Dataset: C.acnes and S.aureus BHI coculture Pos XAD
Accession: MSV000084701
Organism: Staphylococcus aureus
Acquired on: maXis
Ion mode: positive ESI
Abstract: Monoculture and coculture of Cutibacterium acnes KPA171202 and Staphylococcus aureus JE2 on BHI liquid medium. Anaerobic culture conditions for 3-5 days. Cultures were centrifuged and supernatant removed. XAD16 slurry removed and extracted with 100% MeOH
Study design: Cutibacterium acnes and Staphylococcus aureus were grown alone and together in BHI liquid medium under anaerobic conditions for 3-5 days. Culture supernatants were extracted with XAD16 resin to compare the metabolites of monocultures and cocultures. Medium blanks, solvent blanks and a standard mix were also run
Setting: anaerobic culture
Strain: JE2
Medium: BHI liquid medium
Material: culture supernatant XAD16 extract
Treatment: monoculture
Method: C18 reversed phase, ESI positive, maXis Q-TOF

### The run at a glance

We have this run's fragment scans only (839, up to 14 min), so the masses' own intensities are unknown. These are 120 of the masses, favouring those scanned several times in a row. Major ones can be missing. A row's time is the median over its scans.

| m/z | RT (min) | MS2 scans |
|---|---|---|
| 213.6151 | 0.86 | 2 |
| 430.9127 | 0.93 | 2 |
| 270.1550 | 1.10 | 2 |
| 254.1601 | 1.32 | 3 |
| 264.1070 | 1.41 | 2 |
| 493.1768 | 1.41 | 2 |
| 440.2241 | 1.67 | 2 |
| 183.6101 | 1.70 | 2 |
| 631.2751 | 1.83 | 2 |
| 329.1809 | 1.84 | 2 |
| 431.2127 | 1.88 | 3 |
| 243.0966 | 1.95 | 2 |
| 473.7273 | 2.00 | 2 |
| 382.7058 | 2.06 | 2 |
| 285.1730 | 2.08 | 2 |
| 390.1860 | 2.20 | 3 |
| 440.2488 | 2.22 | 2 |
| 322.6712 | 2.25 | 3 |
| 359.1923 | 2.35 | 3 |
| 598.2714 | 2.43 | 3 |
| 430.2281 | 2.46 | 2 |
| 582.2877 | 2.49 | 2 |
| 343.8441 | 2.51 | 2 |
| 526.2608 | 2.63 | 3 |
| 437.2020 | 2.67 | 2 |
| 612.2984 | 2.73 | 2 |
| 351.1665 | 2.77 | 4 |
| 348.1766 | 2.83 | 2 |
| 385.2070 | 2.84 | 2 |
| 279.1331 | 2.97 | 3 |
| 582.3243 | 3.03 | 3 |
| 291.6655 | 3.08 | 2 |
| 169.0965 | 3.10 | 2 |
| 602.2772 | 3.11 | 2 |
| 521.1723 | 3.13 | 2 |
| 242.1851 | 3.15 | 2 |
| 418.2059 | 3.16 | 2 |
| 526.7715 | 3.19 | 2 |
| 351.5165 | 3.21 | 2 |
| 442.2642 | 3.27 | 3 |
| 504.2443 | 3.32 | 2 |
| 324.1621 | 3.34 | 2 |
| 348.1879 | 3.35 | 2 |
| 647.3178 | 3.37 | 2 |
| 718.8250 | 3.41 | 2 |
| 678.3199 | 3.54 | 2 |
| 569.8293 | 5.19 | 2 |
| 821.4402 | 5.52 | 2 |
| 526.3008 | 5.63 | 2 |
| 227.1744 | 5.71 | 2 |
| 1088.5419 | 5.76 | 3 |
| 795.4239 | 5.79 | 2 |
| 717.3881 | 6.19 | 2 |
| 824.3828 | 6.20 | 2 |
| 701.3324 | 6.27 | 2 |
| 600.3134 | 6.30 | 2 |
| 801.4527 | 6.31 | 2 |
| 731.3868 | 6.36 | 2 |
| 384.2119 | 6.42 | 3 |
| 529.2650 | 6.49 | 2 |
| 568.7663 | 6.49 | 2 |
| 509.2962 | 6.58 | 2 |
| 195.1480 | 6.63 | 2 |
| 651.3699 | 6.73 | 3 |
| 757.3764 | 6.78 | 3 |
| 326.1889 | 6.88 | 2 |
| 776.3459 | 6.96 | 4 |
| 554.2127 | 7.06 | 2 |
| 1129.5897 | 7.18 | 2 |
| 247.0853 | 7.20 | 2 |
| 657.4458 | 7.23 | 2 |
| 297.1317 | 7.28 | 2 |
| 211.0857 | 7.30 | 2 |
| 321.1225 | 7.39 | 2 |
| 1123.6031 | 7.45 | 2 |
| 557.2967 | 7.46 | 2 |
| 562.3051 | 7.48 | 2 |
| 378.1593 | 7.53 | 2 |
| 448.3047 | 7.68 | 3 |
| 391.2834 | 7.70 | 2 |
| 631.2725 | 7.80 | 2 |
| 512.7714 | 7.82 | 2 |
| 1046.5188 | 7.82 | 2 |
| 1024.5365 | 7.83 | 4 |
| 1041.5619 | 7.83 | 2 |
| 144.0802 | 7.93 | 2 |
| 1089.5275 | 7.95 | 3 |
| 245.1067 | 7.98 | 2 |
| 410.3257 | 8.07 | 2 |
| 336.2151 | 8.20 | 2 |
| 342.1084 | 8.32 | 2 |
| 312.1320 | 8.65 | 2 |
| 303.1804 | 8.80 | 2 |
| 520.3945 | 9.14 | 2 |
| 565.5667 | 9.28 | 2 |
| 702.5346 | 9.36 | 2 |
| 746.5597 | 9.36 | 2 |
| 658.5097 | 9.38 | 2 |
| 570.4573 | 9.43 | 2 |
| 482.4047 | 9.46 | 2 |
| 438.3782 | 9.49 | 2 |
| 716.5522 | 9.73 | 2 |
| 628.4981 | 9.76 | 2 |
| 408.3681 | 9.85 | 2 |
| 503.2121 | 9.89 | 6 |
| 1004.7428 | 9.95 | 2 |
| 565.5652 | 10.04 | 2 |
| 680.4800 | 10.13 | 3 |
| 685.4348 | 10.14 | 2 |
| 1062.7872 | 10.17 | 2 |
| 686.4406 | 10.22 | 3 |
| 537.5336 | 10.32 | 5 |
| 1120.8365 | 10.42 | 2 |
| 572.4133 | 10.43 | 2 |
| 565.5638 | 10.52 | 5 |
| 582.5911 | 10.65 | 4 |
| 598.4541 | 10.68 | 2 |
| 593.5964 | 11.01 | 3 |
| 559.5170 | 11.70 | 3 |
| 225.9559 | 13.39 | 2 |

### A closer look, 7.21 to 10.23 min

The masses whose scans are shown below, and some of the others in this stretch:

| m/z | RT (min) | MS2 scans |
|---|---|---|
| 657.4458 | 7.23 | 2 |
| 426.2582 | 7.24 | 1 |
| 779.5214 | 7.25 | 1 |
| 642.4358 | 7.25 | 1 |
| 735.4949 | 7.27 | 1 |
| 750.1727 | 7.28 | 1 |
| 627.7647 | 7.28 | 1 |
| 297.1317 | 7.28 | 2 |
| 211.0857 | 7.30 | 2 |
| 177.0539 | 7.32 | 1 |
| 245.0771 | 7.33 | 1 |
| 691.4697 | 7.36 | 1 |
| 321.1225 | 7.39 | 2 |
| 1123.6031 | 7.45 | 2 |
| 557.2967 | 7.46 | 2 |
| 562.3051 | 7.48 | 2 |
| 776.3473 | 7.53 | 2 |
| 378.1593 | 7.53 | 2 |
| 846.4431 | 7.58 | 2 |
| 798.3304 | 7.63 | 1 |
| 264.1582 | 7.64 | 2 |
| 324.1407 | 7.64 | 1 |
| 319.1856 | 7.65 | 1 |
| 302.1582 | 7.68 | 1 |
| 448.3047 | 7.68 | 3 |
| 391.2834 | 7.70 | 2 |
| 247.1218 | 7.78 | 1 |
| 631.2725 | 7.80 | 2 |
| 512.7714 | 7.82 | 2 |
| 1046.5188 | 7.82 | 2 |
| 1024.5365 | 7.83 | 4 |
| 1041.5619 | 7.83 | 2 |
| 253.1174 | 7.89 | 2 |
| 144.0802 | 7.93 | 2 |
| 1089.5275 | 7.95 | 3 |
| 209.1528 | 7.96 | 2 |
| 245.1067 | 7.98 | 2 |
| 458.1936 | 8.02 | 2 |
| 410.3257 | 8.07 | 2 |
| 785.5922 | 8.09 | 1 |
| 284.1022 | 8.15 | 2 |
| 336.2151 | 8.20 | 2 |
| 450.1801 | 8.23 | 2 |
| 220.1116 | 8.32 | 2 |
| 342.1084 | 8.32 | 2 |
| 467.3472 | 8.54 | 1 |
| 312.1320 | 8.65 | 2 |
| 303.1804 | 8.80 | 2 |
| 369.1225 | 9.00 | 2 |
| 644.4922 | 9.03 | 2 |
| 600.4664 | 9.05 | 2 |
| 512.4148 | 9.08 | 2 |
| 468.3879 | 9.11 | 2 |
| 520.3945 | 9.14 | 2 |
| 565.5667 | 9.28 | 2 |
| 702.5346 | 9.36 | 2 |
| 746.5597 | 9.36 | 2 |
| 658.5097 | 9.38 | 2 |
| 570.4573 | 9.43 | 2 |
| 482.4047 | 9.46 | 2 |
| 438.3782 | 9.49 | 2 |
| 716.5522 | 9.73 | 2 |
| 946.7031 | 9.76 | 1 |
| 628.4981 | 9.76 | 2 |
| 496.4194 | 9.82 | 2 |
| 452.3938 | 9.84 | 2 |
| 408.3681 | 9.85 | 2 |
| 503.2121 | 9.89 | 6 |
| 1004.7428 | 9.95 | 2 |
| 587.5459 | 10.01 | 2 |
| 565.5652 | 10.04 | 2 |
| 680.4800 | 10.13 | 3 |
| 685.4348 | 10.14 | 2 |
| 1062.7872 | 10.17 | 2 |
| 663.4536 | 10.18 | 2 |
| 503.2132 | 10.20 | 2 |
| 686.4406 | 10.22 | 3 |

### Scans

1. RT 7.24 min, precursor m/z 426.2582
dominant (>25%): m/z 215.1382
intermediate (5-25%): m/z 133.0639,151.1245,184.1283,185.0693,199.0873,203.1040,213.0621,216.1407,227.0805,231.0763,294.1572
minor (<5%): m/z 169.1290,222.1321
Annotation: Tentative composition C21H36N3O6+. Confidence 0.58.
Peak formulas, by exact mass: 133.0639 = C9H9O+ | 185.0693 = C11H9N2O+ | 215.1382 = C10H19N2O3+ | 222.1321 = C9H20NO5+ | 227.0805 = C13H11N2O2+ | 231.0763 = C12H11N2O3+

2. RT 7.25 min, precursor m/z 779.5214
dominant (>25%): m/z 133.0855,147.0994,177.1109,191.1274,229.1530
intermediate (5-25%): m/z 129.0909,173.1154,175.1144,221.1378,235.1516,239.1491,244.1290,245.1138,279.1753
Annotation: Fragments with one fitting formula: 133.0855 C6H13O3+, 129.0909 C7H13O2+. No formula scored well. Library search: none.

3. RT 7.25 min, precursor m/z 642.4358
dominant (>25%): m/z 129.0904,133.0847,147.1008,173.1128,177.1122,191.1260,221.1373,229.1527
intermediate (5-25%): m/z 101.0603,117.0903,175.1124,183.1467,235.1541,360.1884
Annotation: Fragments with one fitting formula: 129.0904 C7H13O2+. No formula scored well. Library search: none.

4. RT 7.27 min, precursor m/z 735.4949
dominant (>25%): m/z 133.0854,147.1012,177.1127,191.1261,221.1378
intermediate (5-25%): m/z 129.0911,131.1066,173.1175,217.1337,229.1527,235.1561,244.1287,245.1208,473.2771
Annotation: Fragments with one fitting formula: 147.1012 C7H15O3+, 133.0854 C6H13O3+, 131.1066 C7H15O2+, 129.0911 C7H13O2+. No formula scored well. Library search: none.

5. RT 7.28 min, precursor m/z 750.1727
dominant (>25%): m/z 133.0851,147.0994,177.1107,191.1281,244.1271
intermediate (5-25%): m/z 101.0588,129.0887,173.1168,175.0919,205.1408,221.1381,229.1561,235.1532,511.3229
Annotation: Fragments with one fitting formula: 173.1168 C9H17O3+. No formula scored well. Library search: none.

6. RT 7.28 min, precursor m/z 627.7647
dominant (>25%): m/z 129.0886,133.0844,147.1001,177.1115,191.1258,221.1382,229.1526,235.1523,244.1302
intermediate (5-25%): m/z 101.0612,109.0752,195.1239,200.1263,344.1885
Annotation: Fragments with one fitting formula: 109.0752 C6H9N2+. No formula scored well. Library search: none.

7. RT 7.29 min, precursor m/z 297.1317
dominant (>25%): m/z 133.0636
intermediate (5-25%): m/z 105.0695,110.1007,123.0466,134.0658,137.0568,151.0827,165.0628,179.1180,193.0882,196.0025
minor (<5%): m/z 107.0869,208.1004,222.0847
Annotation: Tentative composition C15H21O6+. Confidence 0.57.
Peak formulas, by exact mass: 105.0695 = C8H9+ | 133.0636 = C9H9O+

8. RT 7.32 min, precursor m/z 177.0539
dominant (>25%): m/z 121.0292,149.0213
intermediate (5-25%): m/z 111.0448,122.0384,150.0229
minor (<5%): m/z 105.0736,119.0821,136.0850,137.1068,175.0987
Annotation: Tentative composition C10H9O3+. The call may need more than this one scan. Much of the strong signal is not assigned to this ion.

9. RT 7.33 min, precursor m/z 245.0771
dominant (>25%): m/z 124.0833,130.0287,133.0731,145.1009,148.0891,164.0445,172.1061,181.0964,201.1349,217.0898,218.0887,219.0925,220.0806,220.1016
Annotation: Tentative composition C12H14NaO4+. This scan alone may not settle the call. Much of the strong signal is not assigned to this ion.

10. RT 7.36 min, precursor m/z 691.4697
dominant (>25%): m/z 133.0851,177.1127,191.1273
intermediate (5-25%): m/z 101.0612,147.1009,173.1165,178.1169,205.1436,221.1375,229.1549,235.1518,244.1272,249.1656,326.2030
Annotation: Fragments with one fitting formula: 147.1009 C7H15O3+. No formula scored well. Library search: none.

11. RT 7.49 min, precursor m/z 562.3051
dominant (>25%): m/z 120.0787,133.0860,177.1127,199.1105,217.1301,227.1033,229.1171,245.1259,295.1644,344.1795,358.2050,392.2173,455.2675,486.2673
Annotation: Fragments with one fitting formula: 133.0860 C6H13O3+. No formula scored well. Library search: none.

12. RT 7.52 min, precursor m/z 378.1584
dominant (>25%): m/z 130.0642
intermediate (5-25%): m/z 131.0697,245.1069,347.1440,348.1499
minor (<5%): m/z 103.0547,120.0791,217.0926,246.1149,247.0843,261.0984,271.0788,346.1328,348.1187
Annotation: Fragments with one fitting formula: 130.0642 C9H8N+. No formula scored well. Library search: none.

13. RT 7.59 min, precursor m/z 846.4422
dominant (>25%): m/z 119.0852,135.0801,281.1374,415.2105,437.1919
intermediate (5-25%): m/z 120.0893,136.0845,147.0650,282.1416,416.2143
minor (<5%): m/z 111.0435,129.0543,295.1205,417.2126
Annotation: Fragments with one fitting formula: 135.0801 C9H11O+, 119.0852 C9H11+. No formula scored well. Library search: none.

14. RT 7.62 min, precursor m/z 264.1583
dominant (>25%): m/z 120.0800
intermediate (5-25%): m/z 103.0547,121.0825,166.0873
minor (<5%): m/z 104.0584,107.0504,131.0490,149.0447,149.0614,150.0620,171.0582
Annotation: Tentatively 2-(4-methylpentanoylamino)-3-phenylpropanoic acid, CC(C)CCC(=O)NC(Cc1ccccc1)C(=O)O or a related isomer (C15H21NO3, [M+H]+). Confidence 0.53. Class: Carboxylic acids and derivatives.
Peak formulas, by exact mass: 103.0547 = C8H7+ | 120.0800 = C8H10N+ | 131.0490 = C9H7O+

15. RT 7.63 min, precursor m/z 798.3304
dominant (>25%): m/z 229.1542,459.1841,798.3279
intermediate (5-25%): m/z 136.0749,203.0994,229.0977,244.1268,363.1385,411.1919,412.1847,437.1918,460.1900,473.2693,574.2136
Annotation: No formula scored well. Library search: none.

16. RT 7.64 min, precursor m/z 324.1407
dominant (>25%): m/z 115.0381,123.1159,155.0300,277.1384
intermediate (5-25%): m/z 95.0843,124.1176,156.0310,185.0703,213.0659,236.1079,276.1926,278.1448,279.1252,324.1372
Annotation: Composition C14H23NNaO6+; not identified further. This scan alone may not settle the call.

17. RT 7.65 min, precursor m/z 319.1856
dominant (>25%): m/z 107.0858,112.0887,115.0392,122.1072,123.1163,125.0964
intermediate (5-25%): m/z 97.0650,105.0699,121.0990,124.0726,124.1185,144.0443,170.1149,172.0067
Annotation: C14H27N2O6+; most likely C14H23NO6 as [M+NH4]+. No structure assigned. This ion alone may not settle the call. Confidence 0.83.
Peak formulas, by exact mass: 97.0650 = C6H9O+ | 105.0699 = C8H9+ | 107.0858 = C8H11+ | 115.0392 = C5H7O3+ | 123.1163 = C9H15+ | 125.0964 = C8H13O+ | 144.0443 = C9H6NO+

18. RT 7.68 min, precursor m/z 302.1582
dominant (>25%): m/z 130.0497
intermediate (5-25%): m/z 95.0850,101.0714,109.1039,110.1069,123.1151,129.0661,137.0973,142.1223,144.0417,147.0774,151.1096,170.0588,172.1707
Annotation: C14H24NO6+; most likely C14H23NO6 as [M+H]+. No structure assigned. This ion alone may not settle the call. Confidence 0.81.
Peak formulas, by exact mass: 95.0850 = C7H11+ | 130.0497 = C5H8NO3+ | 142.1223 = C8H16NO+ | 170.0588 = C11H8NO+

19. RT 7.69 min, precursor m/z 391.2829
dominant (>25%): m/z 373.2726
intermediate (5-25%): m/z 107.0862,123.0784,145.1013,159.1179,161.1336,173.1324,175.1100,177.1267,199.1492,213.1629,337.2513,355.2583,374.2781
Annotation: Tentatively CC(CCC(=O)O)C1CCC2C3CC(=O)C4CC(O)CCC4(C)C3CCC12C or a related isomer (C24H38O4, [M+H]+). Confidence 0.51. Class: Steroids and steroid derivatives. This scan alone may not settle the call.
Structure candidates for C24H38O4 [M+H]+, most likely first: CC(CCC(=O)O)C1CCC2C3CC(=O)C4CC(O)CCC4(C)C3CCC12C (0.43) | 3a,7k-chenodeoxy-cholic-acid, CC(CCC(=O)O)C1CCC2C3C(=O)CC4CC(O)CCC4(C)C3CCC12C (0.09) | 3beta-Hydroxy-11-oxo-5beta-cholan-24-oic Acid, CC(CCC(=O)O)C1CCC2C3CCC4CC(O)CCC4(C)C3C(=O)CC12C (0.07) | CC(CCC(=O)O)C1CCC2C3CCC4CC(O)C(=O)CC4(C)C3CCC12C (0.03) | something else (0.38)
Peak formulas, by exact mass: 145.1013 = C11H13+ | 173.1324 = C13H17+ | 177.1267 = C12H17O+ | 213.1629 = C16H21+ | 337.2513 = C24H33O+ loss of 3 H2O | 373.2726 = C24H37O3+ loss of H2O

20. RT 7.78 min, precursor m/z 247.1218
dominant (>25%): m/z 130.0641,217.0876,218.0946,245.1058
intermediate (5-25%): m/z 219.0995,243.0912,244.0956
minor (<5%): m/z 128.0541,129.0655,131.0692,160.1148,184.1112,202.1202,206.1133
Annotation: Tentative composition C17H15N2+.

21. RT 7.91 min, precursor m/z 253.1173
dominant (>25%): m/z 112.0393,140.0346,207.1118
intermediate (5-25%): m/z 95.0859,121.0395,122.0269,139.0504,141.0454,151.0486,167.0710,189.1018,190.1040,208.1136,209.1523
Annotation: Losses from the precursor: CH2O2 to 207.1118. Fragments with one fitting formula: 112.0393 C5H6NO2+, 95.0859 C7H11+. No formula scored well. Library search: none.

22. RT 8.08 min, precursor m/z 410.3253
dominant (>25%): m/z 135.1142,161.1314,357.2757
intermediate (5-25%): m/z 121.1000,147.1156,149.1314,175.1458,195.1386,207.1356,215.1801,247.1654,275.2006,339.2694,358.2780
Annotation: Composition C24H44NO4+; not identified further. This scan alone may not settle the call.

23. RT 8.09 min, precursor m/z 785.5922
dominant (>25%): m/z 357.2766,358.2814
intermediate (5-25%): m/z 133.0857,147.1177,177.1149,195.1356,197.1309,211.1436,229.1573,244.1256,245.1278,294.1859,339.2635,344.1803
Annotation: Tentative composition C48H81O8+. Confidence 0.83.
Peak formulas, by exact mass: 197.1309 = C15H17+ | 229.1573 = C16H21O+ | 344.1803 = C17H28O7+• | 357.2766 = C24H37O2+

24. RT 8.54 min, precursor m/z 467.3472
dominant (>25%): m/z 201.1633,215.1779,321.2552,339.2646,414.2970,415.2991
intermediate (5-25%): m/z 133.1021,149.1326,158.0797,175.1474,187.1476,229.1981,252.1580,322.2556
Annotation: [M+NH4]+ of C26H43NO5; probably Glycoursodeoxycholic acid, CC(CCC(=O)NCC(=O)O)C1CCC2C3C(O)CC4CC(O)CCC4(C)C3CCC12C or a near isomer. Confidence 0.78. Class: Steroids and steroid derivatives.
Peak formulas, by exact mass: 149.1326 = C11H17+ | 158.0797 = C7H12NO3+ | 175.1474 = C13H19+ | 187.1476 = C14H19+ | 201.1633 = C15H21+ | 215.1779 = C16H23+ | 252.1580 = C14H22NO3+ | 321.2552 = C24H33+ | 339.2646 = C19H35N2O3+ | 414.2970 = C26H40NO3+ loss of 2 H2O + NH3

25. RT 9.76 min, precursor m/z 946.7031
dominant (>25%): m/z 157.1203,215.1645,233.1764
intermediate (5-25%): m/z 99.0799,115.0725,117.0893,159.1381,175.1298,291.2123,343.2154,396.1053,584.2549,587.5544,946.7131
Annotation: Fragments with one fitting formula: 159.1381 C9H19O2+. No formula scored well. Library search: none.

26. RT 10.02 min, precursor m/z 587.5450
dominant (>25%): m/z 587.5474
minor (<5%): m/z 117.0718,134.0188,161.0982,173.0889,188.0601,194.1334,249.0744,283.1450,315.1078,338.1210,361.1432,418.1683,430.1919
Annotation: Composition C36H72N2NaO2+; not identified further. This ion alone may not settle the call.

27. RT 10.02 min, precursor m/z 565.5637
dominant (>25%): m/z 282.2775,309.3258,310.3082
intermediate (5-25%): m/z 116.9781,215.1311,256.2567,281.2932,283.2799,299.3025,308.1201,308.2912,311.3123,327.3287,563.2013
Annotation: Tentatively N-[2-(hexadecanoylamino)ethyl]octadecanamide, CCCCCCCCCCCCCCCCCC(=O)NCCNC(=O)CCCCCCCCCCCCCCC or a related isomer (C36H72N2O2, [M+H]+). This scan alone may not settle the call. Confidence 0.69.
Peak formulas, by exact mass: 281.2932 = C18H37N2+ | 282.2775 = C18H36NO+ | 309.3258 = C20H41N2+ | 310.3082 = C20H40NO+

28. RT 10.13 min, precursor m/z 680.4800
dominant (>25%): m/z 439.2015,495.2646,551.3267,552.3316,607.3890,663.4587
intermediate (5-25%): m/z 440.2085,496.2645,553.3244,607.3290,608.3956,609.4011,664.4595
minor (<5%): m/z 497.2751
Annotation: Likely Tris(2,4-di-tert-butylphenyl)phosphate, CC(C)(C)c1ccc(OP(=O)(Oc2ccc(C(C)(C)C)cc2C(C)(C)C)Oc2ccc(C(C)(C)C)cc2C(C)(C)C)c(C(C)(C)C)c1 (C42H63O4P, [M+NH4]+). Confidence 0.79. Class: Organic phosphoric acids and derivatives.
Structure candidates for C42H63O4P [M+NH4]+, most likely first: Tris(2,4-di-tert-butylphenyl)phosphate, CC(C)(C)c1ccc(OP(=O)(Oc2ccc(C(C)(C)C)cc2C(C)(C)C)Oc2ccc(C(C)(C)C)cc2C(C)(C)C)c(C(C)(C)C)c1 (0.79) | something else (0.21)
Peak formulas, by exact mass: 439.2015 = C26H32O4P+ | 495.2646 = C30H40O4P+ | 551.3267 = C34H48O4P+ | 607.3890 = C38H56O4P+ loss of C4H11N | 608.3956 = C38H57O4P+• | 664.4595 = C42H65O4P+•

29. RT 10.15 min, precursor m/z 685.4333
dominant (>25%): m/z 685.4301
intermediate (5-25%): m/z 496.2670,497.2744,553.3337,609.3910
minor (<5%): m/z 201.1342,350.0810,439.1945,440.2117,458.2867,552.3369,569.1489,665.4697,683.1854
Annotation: Comes out with scan 28, and together they fit one molecule, C42H63O4P, as [M+NH4]+ there and [M+Na]+ here. The ion is then C42H63NaO4P+.

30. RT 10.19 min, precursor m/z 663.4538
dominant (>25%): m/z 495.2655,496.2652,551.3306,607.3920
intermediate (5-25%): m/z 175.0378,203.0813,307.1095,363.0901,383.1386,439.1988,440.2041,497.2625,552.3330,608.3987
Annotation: Appears at about the same time as scan 28, and together they fit one molecule, C42H63O4P, as [M+NH4]+ there and [M+H]+ here. Likely Tris(2,4-di-tert-butylphenyl)phosphate, CC(C)(C)c1ccc(OP(=O)(Oc2ccc(C(C)(C)C)cc2C(C)(C)C)Oc2ccc(C(C)(C)C)cc2C(C)(C)C)c(C(C)(C)C)c1 (C42H63O4P, [M+H]+).

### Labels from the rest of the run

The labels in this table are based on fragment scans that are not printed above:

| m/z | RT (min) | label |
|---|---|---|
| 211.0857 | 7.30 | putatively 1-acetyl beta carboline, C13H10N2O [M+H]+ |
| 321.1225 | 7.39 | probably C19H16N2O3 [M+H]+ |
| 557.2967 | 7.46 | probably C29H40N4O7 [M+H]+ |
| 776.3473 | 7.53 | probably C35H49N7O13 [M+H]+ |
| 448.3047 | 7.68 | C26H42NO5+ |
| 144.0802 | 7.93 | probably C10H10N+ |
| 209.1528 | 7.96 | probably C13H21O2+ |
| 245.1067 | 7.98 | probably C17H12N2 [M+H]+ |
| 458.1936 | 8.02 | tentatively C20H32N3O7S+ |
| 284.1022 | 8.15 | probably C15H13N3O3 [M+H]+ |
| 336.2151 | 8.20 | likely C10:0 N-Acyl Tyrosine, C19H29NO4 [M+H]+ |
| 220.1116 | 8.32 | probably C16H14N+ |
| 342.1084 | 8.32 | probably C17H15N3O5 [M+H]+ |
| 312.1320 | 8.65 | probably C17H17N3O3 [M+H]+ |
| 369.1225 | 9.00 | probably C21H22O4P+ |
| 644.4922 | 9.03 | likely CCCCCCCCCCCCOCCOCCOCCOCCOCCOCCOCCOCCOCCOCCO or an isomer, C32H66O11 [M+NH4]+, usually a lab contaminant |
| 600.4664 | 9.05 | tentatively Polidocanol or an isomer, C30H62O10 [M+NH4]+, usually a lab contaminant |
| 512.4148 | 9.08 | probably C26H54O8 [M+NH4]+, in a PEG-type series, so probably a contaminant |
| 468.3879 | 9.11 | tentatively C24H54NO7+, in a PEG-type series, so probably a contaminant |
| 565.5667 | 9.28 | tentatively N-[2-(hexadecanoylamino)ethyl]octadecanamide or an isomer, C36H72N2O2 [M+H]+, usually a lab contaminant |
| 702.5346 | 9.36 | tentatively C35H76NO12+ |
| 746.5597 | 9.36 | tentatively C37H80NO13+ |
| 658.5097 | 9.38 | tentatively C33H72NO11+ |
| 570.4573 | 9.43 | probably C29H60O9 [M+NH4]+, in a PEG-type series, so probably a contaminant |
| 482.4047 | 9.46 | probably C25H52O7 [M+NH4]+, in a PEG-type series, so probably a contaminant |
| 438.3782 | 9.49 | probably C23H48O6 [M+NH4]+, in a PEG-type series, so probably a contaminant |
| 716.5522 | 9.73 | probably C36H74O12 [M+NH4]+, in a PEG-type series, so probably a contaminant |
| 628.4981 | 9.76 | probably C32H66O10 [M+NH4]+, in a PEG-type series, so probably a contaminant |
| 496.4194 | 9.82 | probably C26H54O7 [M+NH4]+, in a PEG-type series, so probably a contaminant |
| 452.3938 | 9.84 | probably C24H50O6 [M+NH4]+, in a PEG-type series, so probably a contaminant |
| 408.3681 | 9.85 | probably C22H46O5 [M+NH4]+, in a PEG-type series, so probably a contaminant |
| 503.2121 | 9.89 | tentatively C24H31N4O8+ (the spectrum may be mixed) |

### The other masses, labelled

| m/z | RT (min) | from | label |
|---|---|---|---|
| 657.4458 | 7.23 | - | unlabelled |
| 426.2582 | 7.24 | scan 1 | tentatively C21H36N3O6+ |
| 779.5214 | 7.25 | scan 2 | unlabelled |
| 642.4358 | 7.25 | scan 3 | unlabelled |
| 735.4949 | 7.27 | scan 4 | unlabelled |
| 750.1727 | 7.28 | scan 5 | unlabelled |
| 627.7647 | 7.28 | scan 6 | unlabelled |
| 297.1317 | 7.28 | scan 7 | tentatively C15H21O6+ |
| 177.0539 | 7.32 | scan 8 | tentatively C10H9O3+ (the spectrum may be mixed) |
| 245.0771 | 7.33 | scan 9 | tentatively C12H14NaO4+ (the spectrum may be mixed) |
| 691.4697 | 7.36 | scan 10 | unlabelled |
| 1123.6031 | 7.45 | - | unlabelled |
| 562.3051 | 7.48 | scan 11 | unlabelled |
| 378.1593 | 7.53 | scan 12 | unlabelled |
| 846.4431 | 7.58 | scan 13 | unlabelled |
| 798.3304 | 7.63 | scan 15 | unlabelled |
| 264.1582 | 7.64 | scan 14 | tentatively 2-(4-methylpentanoylamino)-3-phenylpropanoic acid or an isomer, C15H21NO3 [M+H]+ |
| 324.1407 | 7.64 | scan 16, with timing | probably [M+Na]+ of the molecule that gives 302.1582 (C14H23NO6) |
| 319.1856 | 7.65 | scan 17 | probably C14H23NO6 [M+NH4]+ |
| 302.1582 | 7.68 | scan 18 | probably C14H23NO6 [M+H]+ |
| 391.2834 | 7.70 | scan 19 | tentatively CC(CCC(=O)O)C1CCC2C3CC(=O)C4CC(O)CCC4(C)C3CCC12C or an isomer, C24H38O4 [M+H]+ |
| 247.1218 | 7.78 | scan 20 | tentatively C17H15N2+ |
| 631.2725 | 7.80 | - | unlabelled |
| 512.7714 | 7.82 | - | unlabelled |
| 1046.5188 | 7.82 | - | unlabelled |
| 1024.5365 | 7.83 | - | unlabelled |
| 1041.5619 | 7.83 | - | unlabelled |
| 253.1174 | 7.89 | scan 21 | unlabelled |
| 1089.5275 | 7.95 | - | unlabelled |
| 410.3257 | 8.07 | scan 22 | probably C24H44NO4+ |
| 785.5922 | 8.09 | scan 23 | tentatively C48H81O8+ |
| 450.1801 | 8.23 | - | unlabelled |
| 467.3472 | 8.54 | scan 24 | likely Glycoursodeoxycholic acid or an isomer, C26H43NO5 [M+NH4]+ |
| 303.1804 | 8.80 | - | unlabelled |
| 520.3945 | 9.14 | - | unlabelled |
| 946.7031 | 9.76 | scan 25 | unlabelled |
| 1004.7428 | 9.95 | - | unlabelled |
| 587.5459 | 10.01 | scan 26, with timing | probably [M+Na]+ of the molecule that gives 565.5652 (tentatively N-[2-(hexadecanoylamino)ethyl]octadecanamide or an isomer), usually a lab contaminant |
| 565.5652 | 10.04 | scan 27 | tentatively N-[2-(hexadecanoylamino)ethyl]octadecanamide or an isomer, C36H72N2O2 [M+H]+, usually a lab contaminant |
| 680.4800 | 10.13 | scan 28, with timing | probably [M+NH4]+ of the molecule that gives 663.4536 (likely Tris(2,4-di-tert-butylphenyl)phosphate), usually a lab contaminant |
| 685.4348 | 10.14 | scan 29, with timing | probably [M+Na]+ of the molecule that gives 663.4536 (likely Tris(2,4-di-tert-butylphenyl)phosphate), usually a lab contaminant |
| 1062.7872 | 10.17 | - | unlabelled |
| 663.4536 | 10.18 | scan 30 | likely Tris(2,4-di-tert-butylphenyl)phosphate, C42H63O4P [M+H]+, usually a lab contaminant |
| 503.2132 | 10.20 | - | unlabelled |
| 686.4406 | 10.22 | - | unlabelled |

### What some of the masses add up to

- At 7.68 min, 2 masses probably come from one molecule, C14H23NO6: 302.1582 [M+H]+ and 324.1407 [M+Na]+.
- At 10.04 min, 2 masses probably come from one molecule, tentatively N-[2-(hexadecanoylamino)ethyl]octadecanamide or an isomer (C36H72N2O2), usually a lab contaminant: 565.5652 [M+H]+ and 587.5459 [M+Na]+.
- At 10.18 min, 3 masses probably come from one molecule, likely Tris(2,4-di-tert-butylphenyl)phosphate (C42H63O4P), usually a lab contaminant: 663.4536 [M+H]+, 685.4348 [M+Na]+ and 680.4800 [M+NH4]+.